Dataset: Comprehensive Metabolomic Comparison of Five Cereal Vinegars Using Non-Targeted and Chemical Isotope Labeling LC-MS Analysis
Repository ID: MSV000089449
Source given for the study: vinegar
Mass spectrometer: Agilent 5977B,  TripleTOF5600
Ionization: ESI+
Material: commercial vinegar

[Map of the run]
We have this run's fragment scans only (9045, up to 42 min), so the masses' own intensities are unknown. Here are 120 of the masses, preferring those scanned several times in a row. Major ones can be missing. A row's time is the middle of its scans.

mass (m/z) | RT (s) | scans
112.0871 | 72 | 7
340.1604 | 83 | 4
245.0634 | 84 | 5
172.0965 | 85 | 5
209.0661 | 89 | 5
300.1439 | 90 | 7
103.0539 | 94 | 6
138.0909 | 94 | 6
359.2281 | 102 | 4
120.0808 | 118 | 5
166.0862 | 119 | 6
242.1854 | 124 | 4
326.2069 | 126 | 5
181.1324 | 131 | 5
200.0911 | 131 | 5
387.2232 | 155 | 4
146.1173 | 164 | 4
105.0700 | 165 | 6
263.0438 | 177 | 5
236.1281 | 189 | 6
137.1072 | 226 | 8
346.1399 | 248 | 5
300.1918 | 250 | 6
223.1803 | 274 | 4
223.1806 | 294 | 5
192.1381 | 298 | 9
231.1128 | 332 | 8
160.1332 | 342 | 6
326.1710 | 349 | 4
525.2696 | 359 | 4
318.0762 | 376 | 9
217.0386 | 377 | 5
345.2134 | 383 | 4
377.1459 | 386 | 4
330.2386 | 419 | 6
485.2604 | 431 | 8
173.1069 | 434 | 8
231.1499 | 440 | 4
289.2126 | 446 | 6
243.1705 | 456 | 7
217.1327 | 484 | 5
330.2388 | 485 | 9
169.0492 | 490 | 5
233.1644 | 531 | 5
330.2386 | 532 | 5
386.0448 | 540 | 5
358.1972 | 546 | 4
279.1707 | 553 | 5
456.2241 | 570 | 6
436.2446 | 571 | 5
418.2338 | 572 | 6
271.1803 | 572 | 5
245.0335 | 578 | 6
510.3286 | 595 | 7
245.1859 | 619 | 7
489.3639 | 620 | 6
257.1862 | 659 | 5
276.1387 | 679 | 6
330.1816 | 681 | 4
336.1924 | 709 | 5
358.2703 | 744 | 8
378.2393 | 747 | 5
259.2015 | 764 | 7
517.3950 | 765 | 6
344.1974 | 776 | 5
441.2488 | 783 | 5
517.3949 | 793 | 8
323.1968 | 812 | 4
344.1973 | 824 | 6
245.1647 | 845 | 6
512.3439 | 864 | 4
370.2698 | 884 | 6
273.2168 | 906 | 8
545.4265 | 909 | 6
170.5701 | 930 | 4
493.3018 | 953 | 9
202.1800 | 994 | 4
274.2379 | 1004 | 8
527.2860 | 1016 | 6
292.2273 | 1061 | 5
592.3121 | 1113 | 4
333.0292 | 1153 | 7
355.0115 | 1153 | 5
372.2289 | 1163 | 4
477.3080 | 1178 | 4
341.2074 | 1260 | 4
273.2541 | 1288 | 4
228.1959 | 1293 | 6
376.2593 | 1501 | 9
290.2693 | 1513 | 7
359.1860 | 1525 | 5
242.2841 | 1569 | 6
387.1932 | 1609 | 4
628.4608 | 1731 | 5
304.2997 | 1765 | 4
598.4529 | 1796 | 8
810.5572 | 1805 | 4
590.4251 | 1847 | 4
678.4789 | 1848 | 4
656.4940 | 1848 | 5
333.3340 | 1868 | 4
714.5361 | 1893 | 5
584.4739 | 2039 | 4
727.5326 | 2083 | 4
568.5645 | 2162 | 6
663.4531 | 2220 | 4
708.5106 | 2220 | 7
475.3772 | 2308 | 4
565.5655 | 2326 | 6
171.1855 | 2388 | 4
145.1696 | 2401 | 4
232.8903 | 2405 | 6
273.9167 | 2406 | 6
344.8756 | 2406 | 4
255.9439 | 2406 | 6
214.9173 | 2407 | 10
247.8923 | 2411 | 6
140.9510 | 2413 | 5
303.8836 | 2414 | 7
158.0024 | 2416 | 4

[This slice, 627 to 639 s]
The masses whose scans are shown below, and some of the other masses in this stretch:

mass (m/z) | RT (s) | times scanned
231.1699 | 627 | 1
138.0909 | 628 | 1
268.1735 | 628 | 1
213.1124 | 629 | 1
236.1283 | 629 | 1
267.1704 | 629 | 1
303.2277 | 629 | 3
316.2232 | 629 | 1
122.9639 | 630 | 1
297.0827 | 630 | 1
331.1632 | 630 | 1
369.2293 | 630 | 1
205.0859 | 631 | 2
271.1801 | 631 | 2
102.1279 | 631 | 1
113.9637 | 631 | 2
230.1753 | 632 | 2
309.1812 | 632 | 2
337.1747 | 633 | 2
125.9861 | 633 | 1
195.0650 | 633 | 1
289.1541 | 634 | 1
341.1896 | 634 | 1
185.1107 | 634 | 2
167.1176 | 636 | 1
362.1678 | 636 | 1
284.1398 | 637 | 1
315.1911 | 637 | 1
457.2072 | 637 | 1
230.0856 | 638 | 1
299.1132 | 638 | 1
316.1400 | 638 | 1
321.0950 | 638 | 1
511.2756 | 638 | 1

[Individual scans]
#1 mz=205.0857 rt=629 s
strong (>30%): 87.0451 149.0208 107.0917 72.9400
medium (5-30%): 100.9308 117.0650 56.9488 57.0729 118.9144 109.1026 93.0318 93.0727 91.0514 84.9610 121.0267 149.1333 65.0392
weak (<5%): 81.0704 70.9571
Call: Tentative composition C12H13O3+. Some main peaks are unassigned, so the spectrum may be mixed.

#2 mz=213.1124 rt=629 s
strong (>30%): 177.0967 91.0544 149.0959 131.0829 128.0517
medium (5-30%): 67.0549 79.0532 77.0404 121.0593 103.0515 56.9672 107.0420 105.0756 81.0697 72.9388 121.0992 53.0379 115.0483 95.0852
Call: Ion C11H17O4+, likely [M+H]+ of C11H16O4; structure open. Some main peaks are unassigned, so the spectrum may be mixed.

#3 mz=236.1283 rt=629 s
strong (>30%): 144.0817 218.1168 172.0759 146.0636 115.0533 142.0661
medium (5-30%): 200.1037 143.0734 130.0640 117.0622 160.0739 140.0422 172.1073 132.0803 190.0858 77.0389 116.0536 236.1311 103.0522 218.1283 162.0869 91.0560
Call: Ion C13H18NO3+, likely [M+H]+ of C13H17NO3; structure open. (p = 0.82).
Peak formulas, by exact mass: m/z 77.0389 C6H5+; m/z 115.0533 C9H7+; m/z 132.0803 C9H10N+; m/z 142.0661 C10H8N+; m/z 143.0734 C10H9N+•; m/z 144.0817 C10H10N+ (C3H8O3 lost); m/z 172.0759 C11H10NO+; m/z 190.0858 C11H12NO2+ (C2H6O lost); m/z 218.1168 C13H16NO2+ (H2O lost); m/z 236.1311 precursor

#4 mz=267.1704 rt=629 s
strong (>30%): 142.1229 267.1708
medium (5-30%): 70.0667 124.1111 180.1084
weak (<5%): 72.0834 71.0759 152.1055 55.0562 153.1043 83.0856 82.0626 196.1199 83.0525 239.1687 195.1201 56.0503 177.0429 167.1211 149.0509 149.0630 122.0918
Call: Ion C14H23N2O3+, likely [M+H]+ of C14H22N2O3; structure open. This scan alone may not settle the call. (p = 0.81).
Peak formulas, by exact mass: m/z 142.1229 C8H16NO+; m/z 267.1708 precursor

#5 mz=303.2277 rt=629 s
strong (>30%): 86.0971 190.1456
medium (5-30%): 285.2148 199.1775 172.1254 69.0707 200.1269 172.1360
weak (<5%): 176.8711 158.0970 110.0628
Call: Ion C15H31N2O4+, likely [M+H]+ of C15H30N2O4; structure open. (p = 0.94). Likely class: Carboxylic acids and derivatives.
Chance of each structure for C15H30N2O4 [M+H]+: 0.10 CCC(C)C(N)C(=O)NC(C(=O)OCCCO)C(C)CC (in silico); 0.90 not listed
Peak formulas, by exact mass: m/z 69.0707 C5H9+; m/z 86.0971 C5H12N+; m/z 172.1254 C13H16+•; m/z 190.1456 C12H18N2+•

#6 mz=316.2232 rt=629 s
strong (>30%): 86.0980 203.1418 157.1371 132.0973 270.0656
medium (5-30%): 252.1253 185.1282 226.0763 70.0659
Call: Ion formula C15H30N3O4+; adduct and structure open. This scan alone may not settle the call. Some main peaks are unassigned, so the spectrum may be mixed.

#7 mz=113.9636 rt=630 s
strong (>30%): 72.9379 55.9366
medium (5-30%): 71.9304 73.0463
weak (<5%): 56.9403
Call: Likely inorganic or metal-containing ion. (p = 0.80)

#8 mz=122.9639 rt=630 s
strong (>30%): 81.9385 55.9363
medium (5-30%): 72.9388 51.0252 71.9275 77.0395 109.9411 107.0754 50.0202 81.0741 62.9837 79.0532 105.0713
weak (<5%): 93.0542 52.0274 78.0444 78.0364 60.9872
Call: Likely inorganic or metal-containing ion. (p = 0.80)

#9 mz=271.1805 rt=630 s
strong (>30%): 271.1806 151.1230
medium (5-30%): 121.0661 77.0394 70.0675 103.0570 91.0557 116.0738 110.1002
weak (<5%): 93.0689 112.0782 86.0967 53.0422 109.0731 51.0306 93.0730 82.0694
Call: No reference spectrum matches. Candidate ion formulas, none certain: C17H23N2O+ 0.68. Top candidate: [M+H]+ of C17H22N2O. Under C17H23N2O+: fragments: 151.1230 C9H15N2+, 121.0661 C8H9O+, 86.0967 C5H12N+, 77.0394 C6H5+.

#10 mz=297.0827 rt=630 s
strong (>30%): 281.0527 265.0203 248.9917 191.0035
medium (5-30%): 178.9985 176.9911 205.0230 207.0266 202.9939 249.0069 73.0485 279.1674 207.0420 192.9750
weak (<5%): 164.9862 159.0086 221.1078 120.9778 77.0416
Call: Likely siloxane background ion. (p = 0.95)

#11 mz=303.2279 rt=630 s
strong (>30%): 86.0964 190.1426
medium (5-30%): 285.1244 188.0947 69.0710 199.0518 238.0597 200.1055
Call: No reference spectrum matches. No formula scored well. Low-mass fragments fit 86.0964 C5H12N+, 69.0710 C5H9+. Often a marker: 86.0964 (leucine or isoleucine immonium); isomers are possible.

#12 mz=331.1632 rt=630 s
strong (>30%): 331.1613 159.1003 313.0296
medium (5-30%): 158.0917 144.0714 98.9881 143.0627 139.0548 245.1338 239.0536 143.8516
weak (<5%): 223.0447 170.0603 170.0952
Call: Ion formula C16H24N2NaO4+; adduct and structure open. This ion alone may not settle the call.

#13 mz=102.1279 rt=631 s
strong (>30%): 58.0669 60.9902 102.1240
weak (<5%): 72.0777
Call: Tentative composition C6H16N+. The call may need more than this one scan. Some main peaks are unassigned, so the spectrum may be mixed.

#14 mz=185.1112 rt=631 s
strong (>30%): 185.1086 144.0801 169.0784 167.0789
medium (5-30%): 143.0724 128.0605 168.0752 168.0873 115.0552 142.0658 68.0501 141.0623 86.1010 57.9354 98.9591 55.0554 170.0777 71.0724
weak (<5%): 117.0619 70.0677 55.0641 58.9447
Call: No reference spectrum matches. No formula scored well. Low-mass fragments fit 68.0501 C4H6N+, 55.0554 C4H7+.

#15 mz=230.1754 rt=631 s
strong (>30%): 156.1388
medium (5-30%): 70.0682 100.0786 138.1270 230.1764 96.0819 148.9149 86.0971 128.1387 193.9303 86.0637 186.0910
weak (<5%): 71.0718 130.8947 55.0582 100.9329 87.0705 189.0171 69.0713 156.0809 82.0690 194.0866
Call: Ion C12H24NO3+, likely [M+H]+ of C12H23NO3; structure open. (p = 0.97).
Peak formulas, by exact mass: m/z 86.0971 C5H12N+; m/z 96.0819 C6H10N+; m/z 138.1270 C9H16N+ (C3H8O3 lost); m/z 156.1388 C9H18NO+ (C3H6O2 lost); m/z 230.1764 precursor

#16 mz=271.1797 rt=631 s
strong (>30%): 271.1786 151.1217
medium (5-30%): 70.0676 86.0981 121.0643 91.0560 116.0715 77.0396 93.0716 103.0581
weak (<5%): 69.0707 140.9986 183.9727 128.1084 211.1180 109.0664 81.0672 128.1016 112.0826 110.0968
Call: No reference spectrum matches. No formula scored well. Low-mass fragments fit 128.1084 C7H14NO+, 77.0396 C6H5+, 69.0707 C5H9+.

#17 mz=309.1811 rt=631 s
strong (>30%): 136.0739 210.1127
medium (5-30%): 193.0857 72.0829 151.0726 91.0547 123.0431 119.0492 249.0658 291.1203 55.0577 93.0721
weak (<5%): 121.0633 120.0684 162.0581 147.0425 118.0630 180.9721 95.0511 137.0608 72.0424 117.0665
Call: Ion C16H25N2O4+, likely [M+H]+ of C16H24N2O4; structure open. (p = 0.97).
Chance of each structure for C16H24N2O4 [M+H]+: 0.20 CCOC(=O)C(Cc1ccc(O)cc1)NC(=O)C(N)C(C)C (in silico); 0.80 not listed
Peak formulas, by exact mass: m/z 91.0547 C7H7+; m/z 119.0492 C8H7O+; m/z 151.0726 C4H11N2O4+; m/z 193.0857 C11H13O3+; m/z 210.1127 C11H16NO3+ (C5H9NO lost)

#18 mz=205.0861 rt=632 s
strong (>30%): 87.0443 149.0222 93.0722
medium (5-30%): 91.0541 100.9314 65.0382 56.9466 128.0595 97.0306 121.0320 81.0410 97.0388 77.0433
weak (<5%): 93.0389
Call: Tentative composition C12H13O3+. This scan alone may not settle the call.

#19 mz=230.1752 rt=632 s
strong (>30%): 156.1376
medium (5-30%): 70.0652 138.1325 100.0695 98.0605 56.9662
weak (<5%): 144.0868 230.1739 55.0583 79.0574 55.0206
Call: Ion C12H24NO3+, likely [M+H]+ of C12H23NO3; structure open. (p = 0.90).
Chance of each structure for C12H23NO3 [M+H]+: 0.11 methyl 9-acetamidononanoate, COC(=O)CCCCCCCCNC(C)=O; 0.89 not listed
Peak formulas, by exact mass: m/z 70.0652 C4H8N+; m/z 98.0605 C5H8NO+; m/z 156.1376 C9H18NO+ (C3H6O2 lost); m/z 230.1739 precursor

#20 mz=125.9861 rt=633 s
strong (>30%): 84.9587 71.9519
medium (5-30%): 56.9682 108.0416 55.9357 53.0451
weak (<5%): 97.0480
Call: Likely inorganic or metal-containing ion. (p = 0.80)

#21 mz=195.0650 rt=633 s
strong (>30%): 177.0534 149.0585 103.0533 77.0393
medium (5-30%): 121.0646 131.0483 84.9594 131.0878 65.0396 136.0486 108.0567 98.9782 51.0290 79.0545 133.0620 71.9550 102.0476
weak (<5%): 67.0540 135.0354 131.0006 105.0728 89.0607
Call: Ion C10H11O4+, likely [M+H]+ of C10H10O4; structure open.

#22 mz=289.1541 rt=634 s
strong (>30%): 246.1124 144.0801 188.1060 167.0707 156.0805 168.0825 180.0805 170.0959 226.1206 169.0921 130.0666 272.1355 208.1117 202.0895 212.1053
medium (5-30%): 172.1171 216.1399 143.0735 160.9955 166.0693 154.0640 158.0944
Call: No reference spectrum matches. Candidate ion formulas, none certain: C16H21N2O3+ 0.58. Top candidate: [M+H]+ of C16H20N2O3. Under C16H21N2O3+: assigned product ions: 246.1124 C14H16NO3+, 216.1399 C14H18NO+, 208.1117 C15H14N+, 188.1060 C12H14NO+, 180.0805 C13H10N+, 170.0959 C12H12N+, 167.0707 C9H11O3+, 156.0805 C11H10N+, 144.0801 C10H10N+.

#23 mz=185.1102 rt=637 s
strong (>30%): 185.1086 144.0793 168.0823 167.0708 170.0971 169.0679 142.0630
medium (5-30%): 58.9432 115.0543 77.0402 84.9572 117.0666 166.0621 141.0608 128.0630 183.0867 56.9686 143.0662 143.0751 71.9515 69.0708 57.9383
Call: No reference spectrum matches. No formula scored well. Low-mass fragments fit 168.0823 C12H10N+, 69.0708 C5H9+.

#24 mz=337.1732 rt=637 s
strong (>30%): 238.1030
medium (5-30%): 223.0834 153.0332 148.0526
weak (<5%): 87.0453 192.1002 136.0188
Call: Tentative composition C15H26N2NaO5+. This ion alone may not settle the call.

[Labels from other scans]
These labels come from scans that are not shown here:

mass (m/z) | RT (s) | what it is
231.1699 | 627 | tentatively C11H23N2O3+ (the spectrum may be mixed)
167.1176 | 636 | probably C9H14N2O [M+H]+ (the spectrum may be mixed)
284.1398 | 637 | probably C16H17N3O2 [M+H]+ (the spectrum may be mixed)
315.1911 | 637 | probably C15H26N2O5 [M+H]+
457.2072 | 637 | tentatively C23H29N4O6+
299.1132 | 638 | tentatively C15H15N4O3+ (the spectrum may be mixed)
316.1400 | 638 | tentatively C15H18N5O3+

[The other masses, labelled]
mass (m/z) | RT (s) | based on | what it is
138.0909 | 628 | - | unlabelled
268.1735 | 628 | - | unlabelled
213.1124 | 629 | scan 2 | probably C11H16O4 [M+H]+ (the spectrum may be mixed)
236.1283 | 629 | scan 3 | probably C13H17NO3 [M+H]+
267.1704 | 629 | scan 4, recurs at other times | probably C14H22N2O3 [M+H]+ (perhaps background, or a peak's tail)
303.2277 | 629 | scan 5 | probably C15H30N2O4 [M+H]+
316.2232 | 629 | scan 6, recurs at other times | probably C15H30N3O4+ (the spectrum may be mixed) (perhaps background, or a peak's tail)
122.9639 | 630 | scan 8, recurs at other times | probably an inorganic or metal-containing ion (perhaps background, or a peak's tail)
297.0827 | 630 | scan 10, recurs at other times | probably a siloxane background ion (perhaps background, or a peak's tail)
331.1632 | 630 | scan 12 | probably C16H24N2NaO4+
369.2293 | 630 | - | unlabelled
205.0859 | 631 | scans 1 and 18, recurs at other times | tentatively C12H13O3+ (the spectrum may be mixed) (perhaps background, or a peak's tail)
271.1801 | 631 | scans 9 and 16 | unlabelled
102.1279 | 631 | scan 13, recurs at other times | tentatively C6H16N+ (the spectrum may be mixed) (perhaps background, or a peak's tail)
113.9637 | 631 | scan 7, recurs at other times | probably an inorganic or metal-containing ion (perhaps background, or a peak's tail)
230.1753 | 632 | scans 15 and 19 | probably C12H23NO3 [M+H]+
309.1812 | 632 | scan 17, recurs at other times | probably C16H24N2O4 [M+H]+ (perhaps background, or a peak's tail)
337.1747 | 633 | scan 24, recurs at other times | tentatively C15H26N2NaO5+ (perhaps background, or a peak's tail)
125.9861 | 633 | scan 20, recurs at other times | probably an inorganic or metal-containing ion (perhaps background, or a peak's tail)
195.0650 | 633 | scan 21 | probably C10H10O4 [M+H]+
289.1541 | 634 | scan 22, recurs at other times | unlabelled (perhaps background, or a peak's tail)
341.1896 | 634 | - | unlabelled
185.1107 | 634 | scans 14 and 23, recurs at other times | unlabelled (perhaps background, or a peak's tail)
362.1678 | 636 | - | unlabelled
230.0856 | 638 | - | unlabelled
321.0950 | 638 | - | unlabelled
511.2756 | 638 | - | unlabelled